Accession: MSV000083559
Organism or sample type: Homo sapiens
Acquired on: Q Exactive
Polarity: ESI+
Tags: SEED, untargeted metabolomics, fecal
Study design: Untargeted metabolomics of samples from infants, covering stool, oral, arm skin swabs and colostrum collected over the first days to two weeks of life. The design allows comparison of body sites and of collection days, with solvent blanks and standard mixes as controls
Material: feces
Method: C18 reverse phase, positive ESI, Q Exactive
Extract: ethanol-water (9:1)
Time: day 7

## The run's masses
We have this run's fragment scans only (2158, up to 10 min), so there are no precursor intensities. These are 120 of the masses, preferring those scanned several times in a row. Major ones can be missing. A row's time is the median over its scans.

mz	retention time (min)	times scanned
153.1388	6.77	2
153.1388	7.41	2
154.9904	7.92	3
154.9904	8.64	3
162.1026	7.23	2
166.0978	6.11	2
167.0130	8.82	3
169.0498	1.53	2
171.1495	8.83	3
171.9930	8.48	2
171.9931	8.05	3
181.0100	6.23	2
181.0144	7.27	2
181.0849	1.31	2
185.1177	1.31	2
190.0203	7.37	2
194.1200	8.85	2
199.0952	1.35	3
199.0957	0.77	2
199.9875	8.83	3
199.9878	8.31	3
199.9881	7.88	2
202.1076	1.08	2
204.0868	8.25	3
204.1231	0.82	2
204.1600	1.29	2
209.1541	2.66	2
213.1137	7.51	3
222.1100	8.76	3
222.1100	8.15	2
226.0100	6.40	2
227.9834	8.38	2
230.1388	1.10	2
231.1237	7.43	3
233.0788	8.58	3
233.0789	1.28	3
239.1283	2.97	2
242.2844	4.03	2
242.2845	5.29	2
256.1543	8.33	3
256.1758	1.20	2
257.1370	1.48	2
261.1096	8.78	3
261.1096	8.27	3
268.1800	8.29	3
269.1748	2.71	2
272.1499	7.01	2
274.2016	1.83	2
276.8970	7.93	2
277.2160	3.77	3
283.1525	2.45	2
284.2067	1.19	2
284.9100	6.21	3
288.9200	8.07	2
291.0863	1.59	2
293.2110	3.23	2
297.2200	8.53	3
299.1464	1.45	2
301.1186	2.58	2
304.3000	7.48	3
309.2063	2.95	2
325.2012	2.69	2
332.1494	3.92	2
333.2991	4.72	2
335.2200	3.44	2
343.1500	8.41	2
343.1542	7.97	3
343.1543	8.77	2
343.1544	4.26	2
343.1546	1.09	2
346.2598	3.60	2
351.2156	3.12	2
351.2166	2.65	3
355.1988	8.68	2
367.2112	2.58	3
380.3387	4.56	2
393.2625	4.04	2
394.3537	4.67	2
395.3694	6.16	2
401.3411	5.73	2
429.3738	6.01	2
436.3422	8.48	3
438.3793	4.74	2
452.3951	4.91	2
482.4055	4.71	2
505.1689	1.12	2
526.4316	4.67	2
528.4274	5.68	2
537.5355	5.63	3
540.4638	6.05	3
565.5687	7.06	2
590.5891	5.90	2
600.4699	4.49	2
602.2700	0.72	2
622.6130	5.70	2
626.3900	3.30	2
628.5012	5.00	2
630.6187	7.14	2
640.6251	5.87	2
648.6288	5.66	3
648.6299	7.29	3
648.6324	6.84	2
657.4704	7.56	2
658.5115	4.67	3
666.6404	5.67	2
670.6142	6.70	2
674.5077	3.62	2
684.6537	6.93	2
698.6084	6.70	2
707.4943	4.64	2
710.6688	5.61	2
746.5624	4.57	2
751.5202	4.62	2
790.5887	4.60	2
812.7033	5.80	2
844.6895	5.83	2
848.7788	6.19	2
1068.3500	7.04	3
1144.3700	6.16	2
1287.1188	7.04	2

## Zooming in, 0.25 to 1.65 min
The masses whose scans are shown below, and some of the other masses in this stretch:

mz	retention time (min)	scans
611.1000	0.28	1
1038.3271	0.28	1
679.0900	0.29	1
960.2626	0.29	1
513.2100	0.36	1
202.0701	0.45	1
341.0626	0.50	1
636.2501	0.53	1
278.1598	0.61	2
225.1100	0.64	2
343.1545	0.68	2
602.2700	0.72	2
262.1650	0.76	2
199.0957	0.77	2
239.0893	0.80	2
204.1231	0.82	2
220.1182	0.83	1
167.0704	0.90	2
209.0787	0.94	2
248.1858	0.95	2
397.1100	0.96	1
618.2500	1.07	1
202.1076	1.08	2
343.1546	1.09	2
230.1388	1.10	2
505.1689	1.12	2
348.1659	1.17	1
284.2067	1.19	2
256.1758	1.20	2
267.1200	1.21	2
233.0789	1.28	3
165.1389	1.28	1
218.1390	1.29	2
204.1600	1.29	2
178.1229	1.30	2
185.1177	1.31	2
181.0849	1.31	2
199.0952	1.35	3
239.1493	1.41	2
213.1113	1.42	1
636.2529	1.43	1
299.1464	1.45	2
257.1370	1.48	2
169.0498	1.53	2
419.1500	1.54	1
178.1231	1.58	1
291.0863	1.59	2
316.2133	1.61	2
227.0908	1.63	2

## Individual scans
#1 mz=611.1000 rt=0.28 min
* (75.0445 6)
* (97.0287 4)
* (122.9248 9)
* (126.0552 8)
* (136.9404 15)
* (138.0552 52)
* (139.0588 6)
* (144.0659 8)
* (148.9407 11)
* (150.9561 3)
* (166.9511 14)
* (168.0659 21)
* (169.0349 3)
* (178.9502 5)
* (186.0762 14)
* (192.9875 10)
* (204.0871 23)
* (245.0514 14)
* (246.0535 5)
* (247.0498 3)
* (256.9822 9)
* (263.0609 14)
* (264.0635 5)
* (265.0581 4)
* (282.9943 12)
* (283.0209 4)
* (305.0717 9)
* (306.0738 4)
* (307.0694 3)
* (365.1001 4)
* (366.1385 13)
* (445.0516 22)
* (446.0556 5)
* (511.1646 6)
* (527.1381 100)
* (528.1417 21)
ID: Small ions: 144.0659 C6H10NO3+, 75.0445 C3H7O2+. No confident formula. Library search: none.

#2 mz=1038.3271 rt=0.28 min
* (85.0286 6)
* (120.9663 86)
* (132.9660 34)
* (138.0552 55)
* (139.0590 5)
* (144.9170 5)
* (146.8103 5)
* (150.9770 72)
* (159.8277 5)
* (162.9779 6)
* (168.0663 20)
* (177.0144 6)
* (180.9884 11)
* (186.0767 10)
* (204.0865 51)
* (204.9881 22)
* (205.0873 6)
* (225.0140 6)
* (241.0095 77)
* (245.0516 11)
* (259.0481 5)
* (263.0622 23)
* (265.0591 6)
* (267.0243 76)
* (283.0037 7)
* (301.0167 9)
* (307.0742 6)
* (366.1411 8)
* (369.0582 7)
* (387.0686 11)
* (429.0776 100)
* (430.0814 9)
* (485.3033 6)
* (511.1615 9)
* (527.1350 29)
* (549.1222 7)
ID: Small ions: 168.0663 C8H10NO3+, 85.0286 C4H5O2+. No confident formula. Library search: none.

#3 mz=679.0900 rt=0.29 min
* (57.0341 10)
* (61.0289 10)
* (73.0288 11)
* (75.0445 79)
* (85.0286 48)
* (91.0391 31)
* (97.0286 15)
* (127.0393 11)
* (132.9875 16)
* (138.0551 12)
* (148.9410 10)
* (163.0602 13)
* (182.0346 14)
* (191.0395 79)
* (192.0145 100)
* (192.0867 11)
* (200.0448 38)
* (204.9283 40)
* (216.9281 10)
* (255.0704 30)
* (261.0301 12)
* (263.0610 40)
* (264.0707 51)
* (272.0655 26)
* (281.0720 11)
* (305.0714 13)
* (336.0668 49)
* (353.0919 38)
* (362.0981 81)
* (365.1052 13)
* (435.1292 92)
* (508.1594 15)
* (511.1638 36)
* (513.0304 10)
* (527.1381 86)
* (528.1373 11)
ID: Small ions: 91.0391 C3H7O3+, 85.0286 C4H5O2+, 75.0445 C3H7O2+, 73.0288 C3H5O2+, 61.0289 C2H5O2+, 57.0341 C3H5O+. No confident formula. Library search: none.

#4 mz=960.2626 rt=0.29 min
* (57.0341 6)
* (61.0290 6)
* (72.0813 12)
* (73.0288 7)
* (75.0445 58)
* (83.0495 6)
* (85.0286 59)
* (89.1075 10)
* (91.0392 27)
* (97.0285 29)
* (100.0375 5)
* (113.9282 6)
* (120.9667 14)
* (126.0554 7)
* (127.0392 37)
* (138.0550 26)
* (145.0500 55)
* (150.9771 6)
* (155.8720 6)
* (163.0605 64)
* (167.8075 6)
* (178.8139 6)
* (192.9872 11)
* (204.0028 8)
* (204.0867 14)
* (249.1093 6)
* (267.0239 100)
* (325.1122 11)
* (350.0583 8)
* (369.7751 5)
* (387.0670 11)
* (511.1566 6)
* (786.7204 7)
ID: Small ions: 91.0392 C3H7O3+, 89.1075 C4H13N2+, 85.0286 C4H5O2+, 75.0445 C3H7O2+, 73.0288 C3H5O2+, 72.0813 C4H10N+, 61.0290 C2H5O2+, 57.0341 C3H5O+. No confident formula. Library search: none.

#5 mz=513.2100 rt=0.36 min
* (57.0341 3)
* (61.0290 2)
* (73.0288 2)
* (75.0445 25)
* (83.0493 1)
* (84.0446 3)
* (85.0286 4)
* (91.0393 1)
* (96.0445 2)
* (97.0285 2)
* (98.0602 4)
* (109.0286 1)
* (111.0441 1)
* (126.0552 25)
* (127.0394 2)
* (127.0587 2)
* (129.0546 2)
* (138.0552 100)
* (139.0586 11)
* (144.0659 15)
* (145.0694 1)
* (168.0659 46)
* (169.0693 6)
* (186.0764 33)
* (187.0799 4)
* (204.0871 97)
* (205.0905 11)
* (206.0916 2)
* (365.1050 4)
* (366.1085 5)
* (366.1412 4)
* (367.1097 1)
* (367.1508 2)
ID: Small ions: 144.0659 C6H10NO3+, 75.0445 C3H7O2+. No confident formula. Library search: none.

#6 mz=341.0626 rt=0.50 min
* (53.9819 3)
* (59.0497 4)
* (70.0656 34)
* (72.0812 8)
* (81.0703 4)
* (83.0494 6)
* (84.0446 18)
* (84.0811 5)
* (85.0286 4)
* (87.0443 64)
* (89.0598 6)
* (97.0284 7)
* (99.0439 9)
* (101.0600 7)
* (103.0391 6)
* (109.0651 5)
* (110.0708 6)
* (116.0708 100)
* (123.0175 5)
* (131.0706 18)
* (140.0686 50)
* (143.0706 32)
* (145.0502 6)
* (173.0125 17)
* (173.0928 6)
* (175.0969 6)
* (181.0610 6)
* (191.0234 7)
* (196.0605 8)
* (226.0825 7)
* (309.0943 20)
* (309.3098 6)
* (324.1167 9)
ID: Small ions: 116.0708 C5H10NO2+, 110.0708 C5H8N3+, 103.0391 C4H7O3+, 89.0598 C4H9O2+, 87.0443 C4H7O2+, 84.0446 C4H6NO+, 72.0812 C4H10N+, 70.0656 C4H8N+. Commonly read as 84.0446 (glutamate or glutamine fragment), 70.0656 (proline immonium), though other structures fit. No confident formula. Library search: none.

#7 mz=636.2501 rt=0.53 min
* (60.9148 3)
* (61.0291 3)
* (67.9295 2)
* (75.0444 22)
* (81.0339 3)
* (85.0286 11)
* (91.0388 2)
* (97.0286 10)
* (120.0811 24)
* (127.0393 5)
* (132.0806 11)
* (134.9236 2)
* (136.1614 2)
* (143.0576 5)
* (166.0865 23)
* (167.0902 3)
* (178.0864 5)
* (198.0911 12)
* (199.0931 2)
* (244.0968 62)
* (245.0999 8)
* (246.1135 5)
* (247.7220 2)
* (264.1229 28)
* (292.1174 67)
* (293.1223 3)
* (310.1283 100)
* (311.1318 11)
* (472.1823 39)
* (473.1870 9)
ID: Ion C27H42NO16+, likely [M+H]+ of C27H41NO16; structure open. (p = 0.98). Likely class: Organooxygen compounds.
Peak assignments: 75.0444 = C3H7O2+ | 85.0286 = C4H5O2+ | 97.0286 = C5H5O2+ | 120.0811 = C8H10N+ | 127.0393 = C6H7O3+ | 132.0806 = C9H10N+ | 166.0865 = C9H12NO2+ | 178.0864 = C10H12NO2+ | 198.0911 = C13H12NO+ | 244.0968 = C14H14NO3+ | 246.1135 = C14H16NO3+ | 264.1229 = C14H18NO4+ | 292.1174 = C15H18NO5+ | 310.1283 = C15H20NO6+ | 472.1823 = C21H30NO11+ (C6H12O5 lost)

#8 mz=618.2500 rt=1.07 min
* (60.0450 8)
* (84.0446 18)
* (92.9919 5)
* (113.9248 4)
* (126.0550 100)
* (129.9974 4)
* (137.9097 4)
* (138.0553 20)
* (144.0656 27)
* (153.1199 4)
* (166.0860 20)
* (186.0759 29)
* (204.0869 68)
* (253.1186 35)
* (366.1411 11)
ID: Ion C26H40N3O14+, likely [M+H]+ of C26H39N3O14; structure open. (p = 0.99). Likely class: Carboxylic acids and derivatives.
Peak assignments: 60.0450 = C2H6NO+ | 84.0446 = C4H6NO+ | 126.0550 = C6H8NO2+ | 138.0553 = C7H8NO2+ | 144.0656 = C6H10NO3+ | 166.0860 = C9H12NO2+ | 186.0759 = C8H12NO4+ | 204.0869 = C8H14NO5+ | 253.1186 = C12H17N2O4+ | 366.1411 = C14H24NO10+

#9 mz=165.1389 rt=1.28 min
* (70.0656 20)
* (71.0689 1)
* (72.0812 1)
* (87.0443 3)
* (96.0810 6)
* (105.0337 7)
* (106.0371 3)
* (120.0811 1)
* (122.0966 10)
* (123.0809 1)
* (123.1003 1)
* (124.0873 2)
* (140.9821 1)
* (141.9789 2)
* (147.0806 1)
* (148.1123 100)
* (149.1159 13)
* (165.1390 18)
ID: The ion is C10H17N2+. (p = 1.00).
Peak assignments: 70.0656 = C4H8N+ (C6H9N lost) | 96.0810 = C6H10N+ (C4H7N lost) | 122.0966 = C8H12N+ (C2H5N lost) | 148.1123 = C10H14N+ (NH3 lost) | 165.1390 = C10H17N2+ precursor

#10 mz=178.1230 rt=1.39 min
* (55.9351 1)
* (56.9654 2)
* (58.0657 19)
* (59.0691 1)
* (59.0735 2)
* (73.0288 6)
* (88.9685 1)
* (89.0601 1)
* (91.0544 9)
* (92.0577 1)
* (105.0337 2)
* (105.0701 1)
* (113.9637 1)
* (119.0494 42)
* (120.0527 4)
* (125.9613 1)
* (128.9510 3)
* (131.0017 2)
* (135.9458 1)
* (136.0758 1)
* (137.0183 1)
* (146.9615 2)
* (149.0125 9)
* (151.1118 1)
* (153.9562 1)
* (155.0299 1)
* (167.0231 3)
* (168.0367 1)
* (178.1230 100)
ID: Ion C11H16NO+, likely [M]+ of C11H16NO; structure open. (p = 0.82).
Peak assignments: 58.0657 = C3H8N+ (C8H8O lost) | 91.0544 = C7H7+ (C4H9NO lost) | 105.0337 = C7H5O+ (C4H11N lost) | 119.0494 = C8H7O+ (C3H9N lost) | 178.1230 = C11H16NO+ precursor
Ranked candidates for C11H16NO [M]+: trimethyl(phenacyl)azanium, C[N+](C)(C)CC(=O)c1ccccc1 (0.51) | none of these (0.49)

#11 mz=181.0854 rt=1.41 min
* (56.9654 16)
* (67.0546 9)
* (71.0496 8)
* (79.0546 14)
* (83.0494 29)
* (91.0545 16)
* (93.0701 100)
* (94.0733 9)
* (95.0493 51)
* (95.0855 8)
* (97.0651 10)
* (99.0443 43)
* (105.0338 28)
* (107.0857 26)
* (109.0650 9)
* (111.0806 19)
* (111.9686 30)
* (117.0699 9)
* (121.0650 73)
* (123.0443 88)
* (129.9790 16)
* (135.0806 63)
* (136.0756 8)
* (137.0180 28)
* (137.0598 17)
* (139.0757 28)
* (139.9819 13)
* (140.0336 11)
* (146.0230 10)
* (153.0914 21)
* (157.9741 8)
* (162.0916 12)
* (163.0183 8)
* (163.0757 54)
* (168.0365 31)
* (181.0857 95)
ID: The ion is C10H13O3+. This scan alone may not settle the call. (p = 0.91).
Peak assignments: 67.0546 = C5H7+ (C5H6O3 lost) | 71.0496 = C4H7O+ (C6H6O2 lost) | 79.0546 = C6H7+ (C4H6O3 lost) | 83.0494 = C5H7O+ (C5H6O2 lost) | 91.0545 = C7H7+ (C3H6O3 lost) | 93.0701 = C7H9+ (C3H4O3 lost) | 95.0493 = C6H7O+ (C4H6O2 lost) | 95.0855 = C7H11+ (C3H2O3 lost) | 97.0651 = C6H9O+ (C4H4O2 lost) | 99.0443 = C5H7O2+ (C5H6O lost) | 105.0338 = C7H5O+ (C3H8O2 lost) | 107.0857 = C8H11+ (C2H2O3 lost) | 109.0650 = C7H9O+ (C3H4O2 lost) | 111.0806 = C7H11O+ (C3H2O2 lost) | 117.0699 = C9H9+ (CH2O2 + H2O lost) | 121.0650 = C8H9O+ (C2H4O2 lost) | 123.0443 = C7H7O2+ (C3H6O lost) | 135.0806 = C9H11O+ (CH2O2 lost) | 137.0598 = C8H9O2+ (C2H4O lost) | 139.0757 = C8H11O2+ (C2H2O lost) | 153.0914 = C9H13O2+ (CO lost) | 163.0757 = C10H11O2+ (H2O lost) | 181.0857 = C10H13O3+ precursor

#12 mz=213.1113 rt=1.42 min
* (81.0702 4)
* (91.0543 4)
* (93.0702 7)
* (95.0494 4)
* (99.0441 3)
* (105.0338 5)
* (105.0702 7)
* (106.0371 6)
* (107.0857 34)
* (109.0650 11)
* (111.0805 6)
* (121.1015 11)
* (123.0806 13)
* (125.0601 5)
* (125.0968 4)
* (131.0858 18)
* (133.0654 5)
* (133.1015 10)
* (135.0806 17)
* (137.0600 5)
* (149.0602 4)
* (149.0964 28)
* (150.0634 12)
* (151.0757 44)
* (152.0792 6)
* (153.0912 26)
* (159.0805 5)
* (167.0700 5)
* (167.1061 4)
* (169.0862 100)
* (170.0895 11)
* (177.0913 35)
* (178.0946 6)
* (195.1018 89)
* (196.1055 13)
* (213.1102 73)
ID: Neutral losses: H2O to 195.1018, 2 H2O to 177.0913, C2H4O2 to 153.0912, CH2O2 + H2O to 149.0964. Ranked ion formulas (unconfirmed): C11H17O4+, score 0.90. Assuming C11H17O4+: assigned product ions: 195.1018 C11H15O3+, 177.0913 C11H13O2+, 169.0862 C9H13O3+, 167.1061 C10H15O2+, 167.0700 C9H11O3+, 159.0805 C11H11O+, 153.0912 C9H13O2+, 151.0757 C9H11O2+, 149.0964 C10H13O+, 149.0602 C9H9O2+, 137.0600 C8H9O2+, 135.0806 C9H11O+, 133.1015 C10H13+, 133.0654 C9H9O+, 131.0858 C10H11+, 125.0968 C8H13O+, 125.0601 C7H9O2+, 123.0806 C8H11O+, 121.1015 C9H13+, 111.0805 C7H11O+, 109.0650 C7H9O+, 107.0857 C8H11+, 105.0702 C8H9+, 105.0338 C7H5O+, 95.0494 C6H7O+, 93.0702 C7H9+, 91.0543 C7H7+. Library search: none.

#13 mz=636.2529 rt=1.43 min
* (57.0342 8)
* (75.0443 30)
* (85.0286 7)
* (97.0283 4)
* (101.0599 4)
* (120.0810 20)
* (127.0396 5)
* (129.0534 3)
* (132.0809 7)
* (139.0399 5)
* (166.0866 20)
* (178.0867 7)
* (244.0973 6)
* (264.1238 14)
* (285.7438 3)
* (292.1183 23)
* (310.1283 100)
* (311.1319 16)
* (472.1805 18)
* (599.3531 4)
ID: Ion C27H42NO16+, likely [M+H]+ of C27H41NO16; structure open. (p = 0.96). Likely class: Organooxygen compounds.
Peak assignments: 57.0342 = C3H5O+ | 75.0443 = C3H7O2+ | 85.0286 = C4H5O2+ | 120.0810 = C8H10N+ | 127.0396 = C6H7O3+ | 132.0809 = C9H10N+ | 139.0399 = C7H7O3+ | 166.0866 = C9H12NO2+ | 178.0867 = C10H12NO2+ | 244.0973 = C14H14NO3+ | 264.1238 = C14H18NO4+ | 292.1183 = C15H18NO5+ | 310.1283 = C15H20NO6+ | 472.1805 = C21H30NO11+ (C6H12O5 lost)

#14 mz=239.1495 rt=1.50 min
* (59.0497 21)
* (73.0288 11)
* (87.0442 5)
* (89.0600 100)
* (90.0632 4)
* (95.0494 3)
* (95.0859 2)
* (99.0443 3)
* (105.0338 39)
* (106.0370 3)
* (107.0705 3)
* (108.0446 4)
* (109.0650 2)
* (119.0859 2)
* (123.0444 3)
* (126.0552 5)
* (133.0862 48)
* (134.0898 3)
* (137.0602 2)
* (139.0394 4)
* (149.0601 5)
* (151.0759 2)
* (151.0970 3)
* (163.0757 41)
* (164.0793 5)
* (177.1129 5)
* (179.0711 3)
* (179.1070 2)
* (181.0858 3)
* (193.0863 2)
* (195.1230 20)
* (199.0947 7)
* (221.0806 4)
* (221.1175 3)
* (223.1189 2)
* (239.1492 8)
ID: Likely pentaethylene glycol, OCCOCCOCCOCCOCCO or a close isomer (C10H22O6, [M+H]+). (p = 0.72). Likely class: Organooxygen compounds.
Peak assignments: 59.0497 = C3H7O+ (C7H16O5 lost) | 73.0288 = C3H5O2+ | 87.0442 = C4H7O2+ | 89.0600 = C4H9O2+ (C6H14O4 lost) | 105.0338 = C7H5O+ | 133.0862 = C6H13O3+ (C4H10O3 lost) | 177.1129 = C8H17O4+ (C2H6O2 lost) | 195.1230 = C8H19O5+ (C2H4O lost) | 239.1492 = C10H23O6+ precursor
Ranked candidates for C10H22O6 [M+H]+: pentaethylene glycol, OCCOCCOCCOCCOCCO (0.45) | none of these (0.55)

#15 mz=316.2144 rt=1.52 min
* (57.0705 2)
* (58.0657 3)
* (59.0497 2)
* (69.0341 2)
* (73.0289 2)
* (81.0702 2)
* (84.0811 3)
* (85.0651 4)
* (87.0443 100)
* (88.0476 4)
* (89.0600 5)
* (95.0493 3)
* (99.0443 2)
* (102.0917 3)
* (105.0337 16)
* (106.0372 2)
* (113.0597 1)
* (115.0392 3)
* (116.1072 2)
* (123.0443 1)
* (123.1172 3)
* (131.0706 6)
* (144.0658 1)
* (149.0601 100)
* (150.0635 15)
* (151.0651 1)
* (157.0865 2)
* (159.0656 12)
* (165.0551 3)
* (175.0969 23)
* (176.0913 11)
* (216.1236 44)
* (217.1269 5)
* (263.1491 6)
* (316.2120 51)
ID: Ion C16H30NO5+, likely [M+H]+ of C16H29NO5; structure open. This scan alone may not settle the call. (p = 0.75).
Peak assignments: 85.0651 = C5H9O+ | 87.0443 = C4H7O2+ | 89.0600 = C4H9O2+ | 105.0337 = C7H5O+ | 131.0706 = C6H11O3+ (C10H19NO2 lost) | 149.0601 = C9H9O2+ | 159.0656 = C7H11O4+ (C9H19NO lost) | 175.0969 = C8H15O4+ (C8H15NO lost) | 176.0913 = C7H14NO4+ (C9H16O lost) | 216.1236 = C10H18NO4+ (C6H12O lost) | 316.2120 = C16H30NO5+ precursor
Ranked candidates for C16H29NO5 [M+H]+: COC(=O)CCC(=O)OCCN1C(C)(C)CC(O)CC1(C)C (0.35) | C=C(CC(=O)OC)OOCCN1C(C)(C)CC(O)CC1(C)C (0.04) | none of these (0.61)

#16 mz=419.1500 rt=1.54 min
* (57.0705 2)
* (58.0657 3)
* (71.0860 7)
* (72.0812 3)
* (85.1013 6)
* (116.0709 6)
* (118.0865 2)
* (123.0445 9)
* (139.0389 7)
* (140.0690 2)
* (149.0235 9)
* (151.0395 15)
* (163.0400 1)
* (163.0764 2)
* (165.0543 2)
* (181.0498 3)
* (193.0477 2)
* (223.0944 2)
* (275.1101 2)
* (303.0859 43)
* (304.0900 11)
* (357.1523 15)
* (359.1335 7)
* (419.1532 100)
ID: Best ion formula, uncertain: C16H28NaO11+. (p = 0.62).
Peak assignments: 71.0860 = C5H11+ | 85.1013 = C6H13+ | 123.0445 = C7H7O2+ | 139.0389 = C7H7O3+ | 149.0235 = C8H5O3+ | 151.0395 = C8H7O3+ | 163.0764 = C10H11O2+ | 165.0543 = C9H9O3+ | 181.0498 = C9H9O4+ | 275.1101 = C10H20NaO7+ (C6H8O4 lost) | 357.1523 = C15H26NaO8+ (CH2O3 lost) | 419.1532 = C16H28NaO11+ precursor

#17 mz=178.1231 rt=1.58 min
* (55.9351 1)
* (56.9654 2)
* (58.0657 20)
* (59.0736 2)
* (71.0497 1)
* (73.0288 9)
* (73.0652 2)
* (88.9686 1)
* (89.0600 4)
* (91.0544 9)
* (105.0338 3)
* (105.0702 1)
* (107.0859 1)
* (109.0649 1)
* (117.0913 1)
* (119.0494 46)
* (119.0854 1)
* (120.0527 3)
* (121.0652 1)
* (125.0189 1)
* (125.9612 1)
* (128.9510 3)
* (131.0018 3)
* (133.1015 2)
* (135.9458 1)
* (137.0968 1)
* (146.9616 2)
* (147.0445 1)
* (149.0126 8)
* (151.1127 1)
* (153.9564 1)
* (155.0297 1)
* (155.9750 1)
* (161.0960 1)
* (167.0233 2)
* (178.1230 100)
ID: Ion C11H16NO+, likely [M]+ of C11H16NO; structure open. (p = 0.81).
Peak assignments: 58.0657 = C3H8N+ (C8H8O lost) | 73.0652 = C4H9O+ (C7H7N lost) | 91.0544 = C7H7+ (C4H9NO lost) | 105.0338 = C7H5O+ (C4H11N lost) | 119.0494 = C8H7O+ (C3H9N lost) | 133.1015 = C10H13+ (CH3NO lost) | 178.1230 = C11H16NO+ precursor
Ranked candidates for C11H16NO [M]+: trimethyl(phenacyl)azanium, C[N+](C)(C)CC(=O)c1ccccc1 (0.51) | none of these (0.49)

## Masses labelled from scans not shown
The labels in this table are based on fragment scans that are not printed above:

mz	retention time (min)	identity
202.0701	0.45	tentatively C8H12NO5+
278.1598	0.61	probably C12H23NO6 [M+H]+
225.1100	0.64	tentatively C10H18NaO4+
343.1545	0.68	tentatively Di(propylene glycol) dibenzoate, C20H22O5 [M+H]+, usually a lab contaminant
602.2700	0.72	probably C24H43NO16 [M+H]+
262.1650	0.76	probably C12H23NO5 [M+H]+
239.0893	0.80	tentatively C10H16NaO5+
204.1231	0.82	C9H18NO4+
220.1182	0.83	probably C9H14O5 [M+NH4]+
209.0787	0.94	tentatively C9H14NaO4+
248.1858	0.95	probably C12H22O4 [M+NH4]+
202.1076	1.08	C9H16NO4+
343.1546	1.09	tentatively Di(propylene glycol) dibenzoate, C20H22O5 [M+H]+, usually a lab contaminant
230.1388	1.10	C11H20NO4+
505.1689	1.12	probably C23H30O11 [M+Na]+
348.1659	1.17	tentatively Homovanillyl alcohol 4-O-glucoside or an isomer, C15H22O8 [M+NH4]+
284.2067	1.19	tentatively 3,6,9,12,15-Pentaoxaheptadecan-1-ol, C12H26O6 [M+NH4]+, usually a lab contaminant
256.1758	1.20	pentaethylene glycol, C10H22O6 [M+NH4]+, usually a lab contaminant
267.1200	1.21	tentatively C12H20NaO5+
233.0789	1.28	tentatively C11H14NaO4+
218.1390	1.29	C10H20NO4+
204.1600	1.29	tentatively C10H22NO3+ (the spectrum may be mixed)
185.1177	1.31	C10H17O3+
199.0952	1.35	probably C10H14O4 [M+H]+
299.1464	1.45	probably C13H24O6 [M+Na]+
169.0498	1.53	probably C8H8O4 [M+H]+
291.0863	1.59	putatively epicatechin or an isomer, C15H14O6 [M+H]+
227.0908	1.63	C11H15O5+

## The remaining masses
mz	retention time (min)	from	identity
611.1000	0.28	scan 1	unknown
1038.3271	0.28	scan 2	unknown
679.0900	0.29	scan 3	unknown
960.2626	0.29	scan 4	unknown
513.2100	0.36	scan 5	unknown
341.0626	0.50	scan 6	unknown
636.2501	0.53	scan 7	probably C27H41NO16 [M+H]+
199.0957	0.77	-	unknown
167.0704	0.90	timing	probably [M+H-2H2O]+ of the molecule that gives 220.1182 (C9H14O5)
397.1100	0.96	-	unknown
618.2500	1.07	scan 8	probably C26H39N3O14 [M+H]+
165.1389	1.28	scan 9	C10H17N2+
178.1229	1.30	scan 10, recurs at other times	probably C11H16NO [M]+ (perhaps background, or a peak's tail)
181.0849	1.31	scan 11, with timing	probably [M+H-H2O]+ of the molecule that gives 199.0952 (C10H14O4)
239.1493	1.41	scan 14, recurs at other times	likely pentaethylene glycol or an isomer, C10H22O6 [M+H]+, usually a lab contaminant (perhaps background, or a peak's tail)
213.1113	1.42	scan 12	unknown
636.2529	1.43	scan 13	probably C27H41NO16 [M+H]+
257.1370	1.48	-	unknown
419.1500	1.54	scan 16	tentatively C16H28NaO11+
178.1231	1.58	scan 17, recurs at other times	probably C11H16NO [M]+ (perhaps background, or a peak's tail)
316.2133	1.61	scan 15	probably C16H29NO5 [M+H]+

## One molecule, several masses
- At 0.83 min, 2 masses probably come from one molecule, C9H14O5: 220.1182 [M+NH4]+ and 167.0704 [M+H-2H2O]+.
- At 1.35 min, 2 masses probably come from one molecule, C10H14O4: 199.0952 [M+H]+ and 181.0849 [M+H-H2O]+.